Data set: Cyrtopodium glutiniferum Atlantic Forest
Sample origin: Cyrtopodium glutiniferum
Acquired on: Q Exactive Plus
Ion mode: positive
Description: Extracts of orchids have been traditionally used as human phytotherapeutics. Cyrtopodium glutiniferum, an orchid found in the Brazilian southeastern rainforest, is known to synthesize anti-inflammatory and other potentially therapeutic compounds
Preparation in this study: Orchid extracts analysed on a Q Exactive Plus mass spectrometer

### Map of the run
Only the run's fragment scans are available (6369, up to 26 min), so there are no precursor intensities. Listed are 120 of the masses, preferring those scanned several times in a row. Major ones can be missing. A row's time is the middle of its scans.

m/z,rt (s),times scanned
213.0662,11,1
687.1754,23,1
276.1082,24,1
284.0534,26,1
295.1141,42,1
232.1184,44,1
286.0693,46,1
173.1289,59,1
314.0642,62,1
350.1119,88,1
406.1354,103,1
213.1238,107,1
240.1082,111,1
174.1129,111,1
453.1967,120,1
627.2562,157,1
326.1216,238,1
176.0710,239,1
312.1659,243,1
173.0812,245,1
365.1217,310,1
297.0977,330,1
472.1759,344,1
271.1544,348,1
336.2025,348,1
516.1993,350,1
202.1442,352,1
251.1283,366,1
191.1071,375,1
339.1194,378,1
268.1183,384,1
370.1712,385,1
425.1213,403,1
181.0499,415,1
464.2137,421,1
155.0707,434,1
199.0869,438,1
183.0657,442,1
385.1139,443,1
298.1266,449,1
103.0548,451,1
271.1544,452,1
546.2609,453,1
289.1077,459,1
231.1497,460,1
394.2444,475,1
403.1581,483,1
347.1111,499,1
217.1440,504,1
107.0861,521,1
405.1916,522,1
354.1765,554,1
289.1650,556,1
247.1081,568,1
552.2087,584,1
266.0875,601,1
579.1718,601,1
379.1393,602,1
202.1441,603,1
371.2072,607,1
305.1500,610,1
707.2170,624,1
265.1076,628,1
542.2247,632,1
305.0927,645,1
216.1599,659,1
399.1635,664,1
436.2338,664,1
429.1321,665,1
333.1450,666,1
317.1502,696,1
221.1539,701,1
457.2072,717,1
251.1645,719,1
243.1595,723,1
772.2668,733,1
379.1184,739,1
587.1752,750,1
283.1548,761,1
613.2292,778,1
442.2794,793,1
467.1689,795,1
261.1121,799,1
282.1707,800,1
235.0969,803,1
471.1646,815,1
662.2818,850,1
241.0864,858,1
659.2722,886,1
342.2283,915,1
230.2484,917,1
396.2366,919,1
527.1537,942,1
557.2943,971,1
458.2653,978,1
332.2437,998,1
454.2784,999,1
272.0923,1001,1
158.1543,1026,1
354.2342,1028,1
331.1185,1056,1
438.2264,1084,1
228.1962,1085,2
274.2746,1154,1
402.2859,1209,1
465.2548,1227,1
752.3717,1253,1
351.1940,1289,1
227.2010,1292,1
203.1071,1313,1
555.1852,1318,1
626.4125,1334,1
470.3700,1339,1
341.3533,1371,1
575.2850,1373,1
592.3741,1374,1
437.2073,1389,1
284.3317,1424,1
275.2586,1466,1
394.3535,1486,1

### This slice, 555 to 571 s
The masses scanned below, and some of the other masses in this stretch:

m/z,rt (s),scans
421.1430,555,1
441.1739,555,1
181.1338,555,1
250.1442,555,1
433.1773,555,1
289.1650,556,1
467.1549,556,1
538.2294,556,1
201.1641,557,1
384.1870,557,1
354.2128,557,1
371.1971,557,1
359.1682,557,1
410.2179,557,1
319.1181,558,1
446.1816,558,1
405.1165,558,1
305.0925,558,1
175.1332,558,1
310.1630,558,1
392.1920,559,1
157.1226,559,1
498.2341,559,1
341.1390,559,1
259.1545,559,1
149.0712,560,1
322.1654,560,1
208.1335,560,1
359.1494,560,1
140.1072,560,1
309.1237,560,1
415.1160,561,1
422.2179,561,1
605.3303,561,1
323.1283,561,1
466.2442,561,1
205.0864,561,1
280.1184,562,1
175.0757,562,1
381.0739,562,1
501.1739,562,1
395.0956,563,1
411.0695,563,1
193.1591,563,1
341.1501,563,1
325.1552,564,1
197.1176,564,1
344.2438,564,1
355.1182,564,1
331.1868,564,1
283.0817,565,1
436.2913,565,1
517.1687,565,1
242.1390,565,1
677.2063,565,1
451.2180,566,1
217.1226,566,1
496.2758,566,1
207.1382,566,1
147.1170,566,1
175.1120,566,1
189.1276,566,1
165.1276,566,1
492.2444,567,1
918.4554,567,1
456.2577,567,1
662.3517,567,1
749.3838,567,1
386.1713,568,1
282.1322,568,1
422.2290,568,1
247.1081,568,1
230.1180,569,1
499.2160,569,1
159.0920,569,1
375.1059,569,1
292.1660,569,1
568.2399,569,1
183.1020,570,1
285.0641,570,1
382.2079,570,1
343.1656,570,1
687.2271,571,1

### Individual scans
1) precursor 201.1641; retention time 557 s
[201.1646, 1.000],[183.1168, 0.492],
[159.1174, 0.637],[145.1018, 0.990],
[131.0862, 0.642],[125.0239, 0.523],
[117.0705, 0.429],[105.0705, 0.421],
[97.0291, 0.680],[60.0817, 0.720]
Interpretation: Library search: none. No formula scored well. Neutral losses: C3H6 to 159.1174, C4H8 to 145.1018. Low-mass fragments fit 159.1174 C12H15+, 145.1018 C11H13+, 131.0862 C10H11+, 117.0705 C9H9+, 105.0705 C8H9+.

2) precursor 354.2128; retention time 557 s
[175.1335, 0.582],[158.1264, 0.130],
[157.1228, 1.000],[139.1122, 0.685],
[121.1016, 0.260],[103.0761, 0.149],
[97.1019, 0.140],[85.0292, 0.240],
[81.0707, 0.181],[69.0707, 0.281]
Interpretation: C15H32NO8+; most likely C15H28O8 as [M+NH4]+. No structure assigned.
Annotated peaks:
69.0707 C5H9+
81.0707 C6H9+
85.0292 C4H5O2+
97.1019 C7H13+
103.0761 C5H11O2+
121.1016 C9H13+
139.1122 C9H15O+
157.1228 C9H17O2+ (C6H15NO6 lost)
175.1335 C9H19O3+ (C6H13NO5 lost)

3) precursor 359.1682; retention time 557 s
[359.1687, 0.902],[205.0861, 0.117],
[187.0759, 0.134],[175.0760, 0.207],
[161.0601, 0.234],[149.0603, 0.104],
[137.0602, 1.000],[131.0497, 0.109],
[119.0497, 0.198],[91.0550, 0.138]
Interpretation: Appears at about the same time as scan 2, and the two masses fit one molecule, C15H28O8, as [M+NH4]+ there and [M+Na]+ here. That would make the ion C15H28NaO8+.
Annotated peaks:
91.0550 C7H7+
119.0497 C8H7O+
131.0497 C9H7O+
137.0602 C8H9O2+
149.0603 C9H9O2+
161.0601 C10H9O2+
175.0760 C11H11O2+
187.0759 C12H11O2+
205.0861 C12H13O3+
359.1687 precursor

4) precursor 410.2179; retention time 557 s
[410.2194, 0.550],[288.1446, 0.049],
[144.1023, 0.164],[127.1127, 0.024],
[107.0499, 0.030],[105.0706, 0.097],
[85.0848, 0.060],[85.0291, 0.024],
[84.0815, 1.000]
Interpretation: Best ion formula, uncertain: C21H32NO7+.
Annotated peaks:
84.0815 C5H10N+
105.0706 C8H9+
144.1023 C7H14NO2+
410.2194 precursor

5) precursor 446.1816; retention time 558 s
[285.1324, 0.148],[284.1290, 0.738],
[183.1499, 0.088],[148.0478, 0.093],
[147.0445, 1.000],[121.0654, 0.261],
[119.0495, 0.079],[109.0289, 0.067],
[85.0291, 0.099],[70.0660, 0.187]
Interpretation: [M+H]+ of C23H27NO8; a weak lead is O=C(C=Cc1ccc(OC2OC(CO)C(O)C(O)C2O)cc1)NCCc1ccc(O)cc1 or something close to it. Class: Organooxygen compounds.
Annotated peaks:
70.0660 C4H8N+
85.0291 C4H5O2+
109.0289 C6H5O2+
119.0495 C8H7O+
121.0654 C8H9O+
147.0445 C9H7O2+
284.1290 C17H18NO3+ (C6H10O5 lost)

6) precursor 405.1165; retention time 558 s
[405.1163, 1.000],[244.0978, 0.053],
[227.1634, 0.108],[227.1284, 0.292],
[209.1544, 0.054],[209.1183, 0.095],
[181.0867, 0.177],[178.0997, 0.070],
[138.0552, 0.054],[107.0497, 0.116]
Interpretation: C15H26KO10+; most likely C15H26O10 as [M+K]+. No structure assigned. This ion alone may not settle the call.
Annotated peaks:
107.0497 C7H7O+
178.0997 C11H14O2+•
181.0867 C10H13O3+
209.1183 C12H17O3+
209.1544 C13H21O2+ (C2H5KO8 lost)
227.1284 C12H19O4+ (C3H7KO6 lost)
405.1163 precursor

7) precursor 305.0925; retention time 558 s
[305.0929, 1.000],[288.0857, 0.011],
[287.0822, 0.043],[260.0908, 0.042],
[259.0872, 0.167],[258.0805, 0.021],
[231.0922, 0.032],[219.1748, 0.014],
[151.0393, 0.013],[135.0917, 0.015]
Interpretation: C18H13N2O3+; most likely C18H12N2O3 as [M+H]+. No structure assigned.
Annotated peaks:
151.0393 C8H7O3+ (C10H6N2 lost)
231.0922 C16H11N2+ (C2H2O3 lost)
258.0805 C17H10N2O+•
259.0872 C17H11N2O+ (CH2O2 lost)
287.0822 C18H11N2O2+ (H2O lost)
305.0929 precursor
Chance of each structure for C18H12N2O3 [M+H]+:
O=C(O)c1cc2c([nH]c3ccccc32)c(-c2ccc(O)cc2)n1 (0.17)
2-(1-oxo-9H-pyrido[3,4-b]indol-2-yl)benzoic acid, O=C(O)c1ccccc1-n1ccc2c([nH]c3ccccc32)c1=O (0.04)
something else (0.79)

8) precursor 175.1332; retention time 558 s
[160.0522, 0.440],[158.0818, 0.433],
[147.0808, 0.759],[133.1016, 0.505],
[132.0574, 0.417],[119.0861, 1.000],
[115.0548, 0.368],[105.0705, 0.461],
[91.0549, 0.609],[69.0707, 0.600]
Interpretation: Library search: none. No formula scored well.

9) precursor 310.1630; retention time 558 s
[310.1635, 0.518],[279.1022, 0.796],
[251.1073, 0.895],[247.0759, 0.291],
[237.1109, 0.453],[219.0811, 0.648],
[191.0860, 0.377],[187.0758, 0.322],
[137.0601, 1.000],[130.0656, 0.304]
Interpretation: Ion formula C14H25NNaO5+; adduct and structure open. This ion alone may not settle the call.

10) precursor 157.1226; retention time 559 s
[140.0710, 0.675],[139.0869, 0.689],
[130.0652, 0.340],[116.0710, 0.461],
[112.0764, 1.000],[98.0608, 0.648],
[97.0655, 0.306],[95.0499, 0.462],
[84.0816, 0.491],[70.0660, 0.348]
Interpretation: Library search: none. No formula scored well. Low-mass fragments fit 112.0764 C6H10NO+, 98.0608 C5H8NO+, 97.0655 C6H9O+, 84.0816 C5H10N+. Commonly read as 84.0816 (lysine or pipecolate immonium), though other structures fit.

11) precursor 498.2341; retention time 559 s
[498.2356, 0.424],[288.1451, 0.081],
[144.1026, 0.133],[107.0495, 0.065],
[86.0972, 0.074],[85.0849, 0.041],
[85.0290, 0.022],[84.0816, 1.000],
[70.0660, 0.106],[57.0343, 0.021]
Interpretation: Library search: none. No formula scored well. Low-mass fragments fit 144.1026 C7H14NO2+, 107.0495 C7H7O+, 86.0972 C5H12N+, 84.0816 C5H10N+. Commonly read as 84.0816 (lysine or pipecolate immonium), though other structures fit.

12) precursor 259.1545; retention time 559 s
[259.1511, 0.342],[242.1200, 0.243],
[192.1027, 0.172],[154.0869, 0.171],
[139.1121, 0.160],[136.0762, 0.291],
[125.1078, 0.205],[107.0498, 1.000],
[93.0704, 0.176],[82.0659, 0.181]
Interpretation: Best ion formula, uncertain: C13H23O5+.
Annotated peaks:
93.0704 C7H9+ (C6H14O5 lost)
107.0498 C7H7O+
139.1121 C9H15O+ (C4H8O4 lost)

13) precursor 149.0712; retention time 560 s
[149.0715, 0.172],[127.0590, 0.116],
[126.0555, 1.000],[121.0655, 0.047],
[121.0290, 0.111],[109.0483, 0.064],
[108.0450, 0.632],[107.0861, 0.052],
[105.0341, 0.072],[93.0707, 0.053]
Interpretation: Best ion formula, uncertain: C8H9N2O+.

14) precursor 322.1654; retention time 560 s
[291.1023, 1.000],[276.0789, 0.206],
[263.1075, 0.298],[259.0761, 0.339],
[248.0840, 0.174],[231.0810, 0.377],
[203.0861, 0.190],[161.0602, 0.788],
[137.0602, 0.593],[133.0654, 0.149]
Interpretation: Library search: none. No formula scored well.

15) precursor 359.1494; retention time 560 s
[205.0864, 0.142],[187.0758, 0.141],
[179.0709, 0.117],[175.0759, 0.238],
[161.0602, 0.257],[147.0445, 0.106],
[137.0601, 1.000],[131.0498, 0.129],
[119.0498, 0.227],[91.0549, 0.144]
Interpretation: [M+H-H2O]+ of C20H24O7; best candidate, uncertain: COc1cc(C(O)C(CO)Oc2ccc(C=CCO)cc2OC)ccc1O.
Annotated peaks:
91.0549 C7H7+
119.0498 C8H7O+
131.0498 C9H7O+
137.0601 C8H9O2+
147.0445 C9H7O2+
161.0602 C10H9O2+ (C10H14O4 lost)
175.0759 C11H11O2+ (C9H12O4 lost)
179.0709 C10H11O3+ (C10H12O3 lost)
187.0758 C12H11O2+ (C8H12O4 lost)
205.0864 C12H13O3+ (C8H10O3 lost)
Chance of each structure for C20H24O7 [M+H-H2O]+:
COc1cc(C(O)C(CO)Oc2ccc(C=CCO)cc2OC)ccc1O (0.58)
something else (0.42)

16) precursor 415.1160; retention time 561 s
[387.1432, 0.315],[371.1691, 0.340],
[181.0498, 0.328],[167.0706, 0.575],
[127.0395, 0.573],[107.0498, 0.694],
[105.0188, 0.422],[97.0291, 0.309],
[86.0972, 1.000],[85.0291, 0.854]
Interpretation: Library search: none. No formula scored well. Low-mass fragments fit 127.0395 C6H7O3+, 107.0498 C7H7O+, 105.0188 C3H5O4+, 97.0291 C5H5O2+, 86.0972 C5H12N+, 85.0291 C4H5O2+. Commonly read as 86.0972 (leucine or isoleucine immonium), though other structures fit.

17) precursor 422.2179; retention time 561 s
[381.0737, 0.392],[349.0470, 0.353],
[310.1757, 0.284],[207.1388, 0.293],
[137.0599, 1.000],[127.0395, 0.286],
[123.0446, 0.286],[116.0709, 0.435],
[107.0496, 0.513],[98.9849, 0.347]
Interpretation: Best ion formula, uncertain: C22H32NO7+.
Annotated peaks:
107.0496 C7H7O+
123.0446 C7H7O2+
127.0395 C6H7O3+
137.0599 C8H9O2+
207.1388 C13H19O2+

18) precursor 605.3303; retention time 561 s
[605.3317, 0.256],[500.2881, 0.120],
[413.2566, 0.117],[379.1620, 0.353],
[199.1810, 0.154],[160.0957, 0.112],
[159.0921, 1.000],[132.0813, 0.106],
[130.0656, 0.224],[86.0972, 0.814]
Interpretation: C29H45N6O8+; most likely C29H44N6O8 as [M+H]+. No structure assigned. Class: Polypeptides.
Annotated peaks:
86.0972 C5H12N+
130.0656 C9H8N+
132.0813 C9H10N+
159.0921 C10H11N2+
199.1810 C11H23N2O+
500.2881 C26H38N5O5+ (C3H7NO3 lost)
605.3317 precursor

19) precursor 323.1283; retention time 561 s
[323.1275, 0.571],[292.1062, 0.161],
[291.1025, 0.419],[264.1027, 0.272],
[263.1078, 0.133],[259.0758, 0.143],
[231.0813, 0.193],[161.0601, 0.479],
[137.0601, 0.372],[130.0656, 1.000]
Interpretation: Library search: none. No formula scored well. Neutral losses: CH4O to 291.1025, C2H4O2 to 263.1078. Low-mass fragments fit 130.0656 C9H8N+. Commonly read as 130.0656 (indole methylene), though other structures fit.

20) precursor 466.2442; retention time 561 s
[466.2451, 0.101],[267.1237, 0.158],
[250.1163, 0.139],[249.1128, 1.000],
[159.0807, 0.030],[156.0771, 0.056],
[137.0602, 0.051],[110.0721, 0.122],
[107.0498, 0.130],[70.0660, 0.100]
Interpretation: Best ion formula, uncertain: C24H36NO8+.
Annotated peaks:
70.0660 C4H8N+
107.0498 C7H7O+
137.0602 C8H9O2+
249.1128 C14H17O4+
267.1237 C14H19O5+ (C10H17NO3 lost)
466.2451 precursor

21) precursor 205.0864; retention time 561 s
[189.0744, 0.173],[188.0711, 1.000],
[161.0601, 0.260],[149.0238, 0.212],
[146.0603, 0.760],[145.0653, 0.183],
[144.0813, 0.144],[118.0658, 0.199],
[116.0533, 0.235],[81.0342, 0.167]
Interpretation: Best ion formula, uncertain: C12H13O3+. Much of the strong signal is not assigned to this ion.

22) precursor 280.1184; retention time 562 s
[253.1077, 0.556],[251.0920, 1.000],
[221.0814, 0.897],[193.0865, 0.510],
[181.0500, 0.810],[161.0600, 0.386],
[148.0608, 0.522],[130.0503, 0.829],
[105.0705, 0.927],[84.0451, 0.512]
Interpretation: [M+H]+ of C14H17NO5; a weak lead is 2-(3-phenylpropanoylamino)pentanedioic acid, O=C(O)CCC(NC(=O)CCc1ccccc1)C(=O)O or something close to it. Class: Carboxylic acids and derivatives.
Annotated peaks:
84.0451 C4H6NO+ (C10H12O4 lost)
105.0705 C8H9+ (C6H9NO5 lost)
130.0503 C5H8NO3+ (C9H10O2 lost)
148.0608 C5H10NO4+ (C9H8O lost)
161.0600 C10H9O2+ (C4H9NO3 lost)
181.0500 C9H9O4+ (C5H9NO lost)
193.0865 C11H13O3+ (C3H5NO2 lost)
221.0814 C12H13O4+ (C2H5NO lost)
251.0920 C13H15O5+ (CH3N lost)
253.1077 C13H17O5+ (HCN lost)
Chance of each structure for C14H17NO5 [M+H]+:
2-(3-phenylpropanoylamino)pentanedioic acid, O=C(O)CCC(NC(=O)CCc1ccccc1)C(=O)O (0.18)
something else (0.82)

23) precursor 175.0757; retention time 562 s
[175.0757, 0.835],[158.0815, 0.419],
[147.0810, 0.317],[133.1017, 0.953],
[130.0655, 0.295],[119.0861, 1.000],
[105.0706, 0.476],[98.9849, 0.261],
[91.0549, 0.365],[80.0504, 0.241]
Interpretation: Ion formula C11H11O2+; adduct and structure open. Possibly formed in the source.

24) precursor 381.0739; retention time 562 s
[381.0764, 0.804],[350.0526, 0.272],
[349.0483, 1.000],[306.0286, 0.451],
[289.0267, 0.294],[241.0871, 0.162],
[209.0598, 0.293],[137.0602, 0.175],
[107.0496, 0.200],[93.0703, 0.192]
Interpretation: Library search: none. No formula scored well. Neutral losses: CH4O to 349.0483. Low-mass fragments fit 107.0496 C7H7O+, 93.0703 C7H9+.

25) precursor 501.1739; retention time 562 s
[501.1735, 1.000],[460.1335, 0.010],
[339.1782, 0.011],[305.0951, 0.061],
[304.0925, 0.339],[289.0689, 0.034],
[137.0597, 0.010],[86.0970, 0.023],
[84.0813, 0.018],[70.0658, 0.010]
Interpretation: Best ion formula, uncertain: C24H30NaO10+.
Annotated peaks:
289.0689 C13H14NaO6+
304.0925 C14H17NaO6+•
501.1735 precursor

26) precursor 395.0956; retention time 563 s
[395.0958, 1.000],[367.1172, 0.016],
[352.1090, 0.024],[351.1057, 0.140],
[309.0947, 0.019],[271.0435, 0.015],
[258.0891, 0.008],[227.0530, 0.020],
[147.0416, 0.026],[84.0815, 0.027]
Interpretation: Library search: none. No formula scored well. Neutral losses: CO2 to 351.1057. Low-mass fragments fit 84.0815 C5H10N+. Commonly read as 84.0815 (lysine or pipecolate immonium), though other structures fit.

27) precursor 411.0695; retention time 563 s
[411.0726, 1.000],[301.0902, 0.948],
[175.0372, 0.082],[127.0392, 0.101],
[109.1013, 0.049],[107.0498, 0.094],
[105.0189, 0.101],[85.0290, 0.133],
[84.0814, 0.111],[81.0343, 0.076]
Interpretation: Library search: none. No formula scored well. Low-mass fragments fit 127.0392 C6H7O3+, 109.1013 C8H13+, 107.0498 C7H7O+, 105.0189 C3H5O4+, 85.0290 C4H5O2+, 84.0814 C5H10N+, 81.0343 C5H5O+.

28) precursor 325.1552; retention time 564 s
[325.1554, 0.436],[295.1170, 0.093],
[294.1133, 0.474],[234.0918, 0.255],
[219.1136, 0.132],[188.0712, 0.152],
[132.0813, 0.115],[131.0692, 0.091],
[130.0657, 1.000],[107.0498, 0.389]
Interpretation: C19H21N2O3+; most likely C19H20N2O3 as [M+H]+. No structure assigned.
Annotated peaks:
107.0498 C7H7O+
130.0657 C9H8N+ (C10H13NO3 lost)
132.0813 C9H10N+ (C10H11NO3 lost)
188.0712 C11H10NO2+ (C8H11NO lost)
219.1136 C12H15N2O2+ (C7H6O lost)
234.0918 C16H12NO+ (C3H9NO2 lost)
294.1133 C18H16NO3+ (CH5N lost)
325.1554 precursor

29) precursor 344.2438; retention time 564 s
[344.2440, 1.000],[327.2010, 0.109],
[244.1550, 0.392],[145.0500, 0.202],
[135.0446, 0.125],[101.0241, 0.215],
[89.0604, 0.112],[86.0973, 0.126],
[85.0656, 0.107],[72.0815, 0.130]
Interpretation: C18H34NO5+; most likely C18H33NO5 as [M+H]+. No structure assigned.
Annotated peaks:
72.0815 C4H10N+
85.0656 C5H9O+
86.0973 C5H12N+
101.0241 C4H5O3+
135.0446 C8H7O2+
145.0500 C6H9O4+ (C12H25NO lost)
244.1550 C12H22NO4+ (C6H12O lost)
344.2440 precursor

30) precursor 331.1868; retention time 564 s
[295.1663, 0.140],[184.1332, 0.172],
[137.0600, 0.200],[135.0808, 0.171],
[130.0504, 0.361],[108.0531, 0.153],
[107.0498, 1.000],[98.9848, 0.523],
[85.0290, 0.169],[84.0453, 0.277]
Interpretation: C15H27N2O6+; most likely C15H26N2O6 as [M+H]+. No structure assigned. Class: Carboxylic acids and derivatives. A better scan would help confirm this.
Annotated peaks:
84.0453 C4H6NO+
85.0290 C4H5O2+
107.0498 C7H7O+
130.0504 C5H8NO3+
135.0808 C9H11O+ (C6H16N2O5 lost)
137.0600 C8H9O2+ (C7H18N2O4 lost)
184.1332 C10H18NO2+ (C5H9NO4 lost)
295.1663 C15H23N2O4+ (2 H2O lost)
Chance of each structure for C15H26N2O6 [M+H]+:
NC(=O)CCC(NC(=O)CCCCCCCCC(=O)O)C(=O)O (in silico) (0.11)
something else (0.89)

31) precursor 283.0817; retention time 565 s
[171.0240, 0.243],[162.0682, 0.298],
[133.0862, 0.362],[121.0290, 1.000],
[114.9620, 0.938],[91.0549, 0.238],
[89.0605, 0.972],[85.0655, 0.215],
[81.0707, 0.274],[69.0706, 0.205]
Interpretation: Ion formula C13H15O7+; adduct and structure open. A better scan would help confirm this.
Annotated peaks:
69.0706 C5H9+
81.0707 C6H9+
85.0655 C5H9O+ (C8H6O6 lost)
89.0605 C4H9O2+ (C9H6O5 lost)
91.0549 C7H7+ (C6H8O7 lost)
121.0290 C7H5O2+ (C6H10O5 lost)
162.0682 C10H10O2+•

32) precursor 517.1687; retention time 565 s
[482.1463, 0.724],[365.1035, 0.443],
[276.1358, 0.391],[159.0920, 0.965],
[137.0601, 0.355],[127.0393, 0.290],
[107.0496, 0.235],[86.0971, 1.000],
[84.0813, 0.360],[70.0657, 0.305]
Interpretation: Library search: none. No formula scored well. Low-mass fragments fit 127.0393 C6H7O3+, 107.0496 C7H7O+, 86.0971 C5H12N+, 84.0813 C5H10N+, 70.0657 C4H8N+. Commonly read as 86.0971 (leucine or isoleucine immonium), 84.0813 (lysine or pipecolate immonium), 70.0657 (proline immonium), though other structures fit.

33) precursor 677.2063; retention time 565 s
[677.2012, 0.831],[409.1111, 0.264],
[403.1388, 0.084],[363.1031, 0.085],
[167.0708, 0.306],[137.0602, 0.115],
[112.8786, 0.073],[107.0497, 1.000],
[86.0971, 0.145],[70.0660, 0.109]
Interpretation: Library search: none. No formula scored well. Low-mass fragments fit 107.0497 C7H7O+, 86.0971 C5H12N+.

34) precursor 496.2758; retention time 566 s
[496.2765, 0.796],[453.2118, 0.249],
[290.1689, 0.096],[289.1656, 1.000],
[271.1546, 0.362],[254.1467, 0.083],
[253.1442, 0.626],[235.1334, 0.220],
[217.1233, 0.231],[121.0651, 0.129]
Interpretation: C22H42NO11+; most likely C22H38O11 as [M+NH4]+. No structure assigned.
Annotated peaks:
121.0651 C8H9O+
217.1233 C14H17O2+
235.1334 C14H19O3+
253.1442 C14H21O4+
271.1546 C14H23O5+
289.1656 C14H25O6+
496.2765 precursor

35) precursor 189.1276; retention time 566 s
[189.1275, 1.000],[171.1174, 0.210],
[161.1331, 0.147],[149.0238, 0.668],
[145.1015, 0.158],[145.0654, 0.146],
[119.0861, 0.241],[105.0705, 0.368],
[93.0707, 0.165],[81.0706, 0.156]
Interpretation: Ion formula C13H17O+; adduct and structure open.
Annotated peaks:
81.0706 C6H9+ (C7H8O lost)
93.0707 C7H9+ (C6H8O lost)
105.0705 C8H9+ (C5H8O lost)
119.0861 C9H11+ (C4H6O lost)
145.0654 C10H9O+ (C3H8 lost)
145.1015 C11H13+ (C2H4O lost)
161.1331 C12H17+ (CO lost)
171.1174 C13H15+ (H2O lost)
189.1275 precursor

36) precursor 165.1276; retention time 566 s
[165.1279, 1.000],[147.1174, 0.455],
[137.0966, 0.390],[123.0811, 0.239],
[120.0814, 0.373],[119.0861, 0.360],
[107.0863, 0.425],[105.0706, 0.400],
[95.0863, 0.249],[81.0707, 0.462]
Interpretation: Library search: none. No formula scored well. Neutral losses: H2O to 147.1174, C2H4 to 137.0966, C3H6 to 123.0811, C2H6O to 119.0861. Low-mass fragments fit 147.1174 C11H15+, 137.0966 C9H13O+, 123.0811 C8H11O+, 120.0814 C8H10N+, 119.0861 C9H11+, 107.0863 C8H11+, 105.0706 C8H9+, 95.0863 C7H11+, 81.0707 C6H9+. Commonly read as 120.0814 (phenylalanine immonium), though other structures fit.

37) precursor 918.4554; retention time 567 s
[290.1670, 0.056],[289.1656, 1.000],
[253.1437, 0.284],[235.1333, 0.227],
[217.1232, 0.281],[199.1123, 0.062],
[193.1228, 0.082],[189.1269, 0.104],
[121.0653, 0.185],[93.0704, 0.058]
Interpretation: C40H72NO22+; most likely C20H34O11 as [2M+NH4]+. No structure assigned. This ion alone may not settle the call.
Annotated peaks:
93.0704 C7H9+
121.0653 C8H9O+
193.1228 C12H17O2+
199.1123 C14H15O+
217.1232 C14H17O2+
235.1333 C14H19O3+
289.1656 C14H25O6+

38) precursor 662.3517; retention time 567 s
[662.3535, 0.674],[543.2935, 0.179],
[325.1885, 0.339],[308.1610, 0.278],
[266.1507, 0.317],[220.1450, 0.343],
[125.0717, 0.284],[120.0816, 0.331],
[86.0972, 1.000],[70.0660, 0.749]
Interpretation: C31H48N7O9+; most likely C31H47N7O9 as [M+H]+. No structure assigned. Class: Carboxylic acids and derivatives.
Annotated peaks:
70.0660 C4H8N+
86.0972 C5H12N+
120.0816 C8H10N+
125.0717 C6H9N2O+
220.1450 C12H18N3O+
266.1507 C13H20N3O3+
308.1610 C13H20N6O3+•
325.1885 C15H25N4O4+
543.2935 C24H41N5O9+•
662.3535 precursor

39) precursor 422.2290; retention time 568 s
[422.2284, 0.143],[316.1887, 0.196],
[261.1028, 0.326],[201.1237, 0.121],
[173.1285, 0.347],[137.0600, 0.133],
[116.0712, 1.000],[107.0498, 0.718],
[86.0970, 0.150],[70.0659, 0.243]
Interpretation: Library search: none. No formula scored well. Low-mass fragments fit 116.0712 C5H10NO2+, 107.0498 C7H7O+, 86.0970 C5H12N+, 70.0659 C4H8N+. Commonly read as 70.0659 (proline immonium), though other structures fit.

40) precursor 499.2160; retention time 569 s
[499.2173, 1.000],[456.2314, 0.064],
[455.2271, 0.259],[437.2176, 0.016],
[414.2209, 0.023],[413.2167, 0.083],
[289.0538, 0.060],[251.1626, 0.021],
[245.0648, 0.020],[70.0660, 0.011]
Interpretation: C22H36NaO11+; most likely C22H36O11 as [M+Na]+. No structure assigned.
Annotated peaks:
245.0648 C8H14NaO7+
251.1626 C13H24NaO3+
289.0538 C9H14NaO9+
413.2167 C19H34NaO8+ (C3H2O3 lost)
437.2176 C21H34NaO8+ (CH2O3 lost)
455.2271 C21H36NaO9+ (CO2 lost)
499.2173 precursor

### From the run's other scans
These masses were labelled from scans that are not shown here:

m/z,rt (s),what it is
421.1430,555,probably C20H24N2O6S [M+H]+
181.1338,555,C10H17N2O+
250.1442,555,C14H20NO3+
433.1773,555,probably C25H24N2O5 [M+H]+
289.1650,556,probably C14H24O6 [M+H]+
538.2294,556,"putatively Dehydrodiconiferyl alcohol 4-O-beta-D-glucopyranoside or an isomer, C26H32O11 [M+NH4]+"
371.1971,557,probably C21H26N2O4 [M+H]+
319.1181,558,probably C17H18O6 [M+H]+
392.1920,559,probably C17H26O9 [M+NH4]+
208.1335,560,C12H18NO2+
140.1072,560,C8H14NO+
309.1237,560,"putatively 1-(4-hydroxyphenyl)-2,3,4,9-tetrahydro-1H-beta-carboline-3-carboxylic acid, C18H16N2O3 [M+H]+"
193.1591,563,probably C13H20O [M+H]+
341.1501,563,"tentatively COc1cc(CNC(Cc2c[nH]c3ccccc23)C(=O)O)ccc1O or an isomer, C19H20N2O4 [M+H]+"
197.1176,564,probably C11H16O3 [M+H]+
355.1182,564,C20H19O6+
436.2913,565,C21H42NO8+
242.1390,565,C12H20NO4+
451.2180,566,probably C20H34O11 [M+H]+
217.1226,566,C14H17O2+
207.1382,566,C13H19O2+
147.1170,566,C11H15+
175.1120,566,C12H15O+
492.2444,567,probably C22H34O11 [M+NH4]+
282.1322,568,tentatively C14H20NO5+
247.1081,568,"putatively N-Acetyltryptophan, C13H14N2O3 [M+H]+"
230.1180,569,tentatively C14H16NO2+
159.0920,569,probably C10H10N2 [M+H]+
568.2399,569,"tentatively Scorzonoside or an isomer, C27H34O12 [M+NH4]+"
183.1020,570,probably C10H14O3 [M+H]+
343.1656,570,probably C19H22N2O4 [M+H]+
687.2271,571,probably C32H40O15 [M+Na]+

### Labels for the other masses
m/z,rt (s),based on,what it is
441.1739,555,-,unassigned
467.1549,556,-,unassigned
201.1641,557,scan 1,unassigned
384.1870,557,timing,probably [M+NH4]+ of the molecule that gives 405.1165 (C15H26O10)
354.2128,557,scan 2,probably C15H28O8 [M+NH4]+
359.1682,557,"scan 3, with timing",probably [M+Na]+ of the molecule that gives 354.2128 (C15H28O8)
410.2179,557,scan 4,tentatively C21H32NO7+
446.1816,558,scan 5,"tentatively O=C(C=Cc1ccc(OC2OC(CO)C(O)C(O)C2O)cc1)NCCc1ccc(O)cc1 or an isomer, C23H27NO8 [M+H]+"
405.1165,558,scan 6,probably C15H26O10 [M+K]+
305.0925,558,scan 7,probably C18H12N2O3 [M+H]+
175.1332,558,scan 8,unassigned
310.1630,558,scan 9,probably C14H25NNaO5+
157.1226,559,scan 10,unassigned
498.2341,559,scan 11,unassigned
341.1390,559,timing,probably [M+H-2H2O]+ of the molecule that gives 359.1494 (tentatively COc1cc(C(O)C(CO)Oc2ccc(C=CCO)cc2OC)ccc1O)
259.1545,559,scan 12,tentatively C13H23O5+
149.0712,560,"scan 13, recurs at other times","tentatively C8H9N2O+ (perhaps background, or a peak's tail)"
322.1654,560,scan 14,unassigned
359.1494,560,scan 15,"tentatively COc1cc(C(O)C(CO)Oc2ccc(C=CCO)cc2OC)ccc1O, C20H24O7 [M+H-H2O]+"
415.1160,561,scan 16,unassigned
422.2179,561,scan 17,tentatively C22H32NO7+
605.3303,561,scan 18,probably C29H44N6O8 [M+H]+
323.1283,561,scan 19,unassigned
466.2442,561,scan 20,tentatively C24H36NO8+
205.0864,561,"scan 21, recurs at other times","tentatively C12H13O3+ (the spectrum may be mixed) (perhaps background, or a peak's tail)"
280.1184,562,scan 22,"tentatively 2-(3-phenylpropanoylamino)pentanedioic acid or an isomer, C14H17NO5 [M+H]+"
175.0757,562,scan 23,probably C11H11O2+
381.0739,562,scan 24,unassigned
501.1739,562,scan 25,tentatively C24H30NaO10+
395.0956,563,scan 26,unassigned
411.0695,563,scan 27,unassigned
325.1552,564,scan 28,probably C19H20N2O3 [M+H]+
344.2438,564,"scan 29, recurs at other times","probably C18H33NO5 [M+H]+ (perhaps background, or a peak's tail)"
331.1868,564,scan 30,probably C15H26N2O6 [M+H]+
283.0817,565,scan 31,probably C13H15O7+
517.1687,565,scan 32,unassigned
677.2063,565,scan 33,unassigned
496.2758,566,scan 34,probably C22H38O11 [M+NH4]+
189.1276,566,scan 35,C13H17O+
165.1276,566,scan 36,unassigned
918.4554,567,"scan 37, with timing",probably [2M+NH4]+ of the molecule that gives 451.2180 (C20H34O11)
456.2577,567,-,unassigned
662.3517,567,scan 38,probably C31H47N7O9 [M+H]+
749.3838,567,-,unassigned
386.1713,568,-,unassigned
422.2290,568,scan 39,unassigned
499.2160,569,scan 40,probably C22H36O11 [M+Na]+
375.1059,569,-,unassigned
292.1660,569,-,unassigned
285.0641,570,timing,probably [M+K]+ of the molecule that gives 247.1081 (putatively N-Acetyltryptophan)
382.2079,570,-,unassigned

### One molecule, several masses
- At 557 s, 2 masses probably come from one molecule, C15H28O8: 354.2128 [M+NH4]+ and 359.1682 [M+Na]+.
- At 558 s, 2 masses probably come from one molecule, C15H26O10: 405.1165 [M+K]+ and 384.1870 [M+NH4]+.
- At 560 s, 2 masses probably come from one molecule, tentatively COc1cc(C(O)C(CO)Oc2ccc(C=CCO)cc2OC)ccc1O (C20H24O7): 359.1494 [M+H-H2O]+ and 341.1390 [M+H-2H2O]+.
- At 566 s, 2 masses probably come from one molecule, C20H34O11: 451.2180 [M+H]+ and 918.4554 [2M+NH4]+.
- At 568 s, 2 masses probably come from one molecule, putatively N-Acetyltryptophan (C13H14N2O3): 247.1081 [M+H]+ and 285.0641 [M+K]+.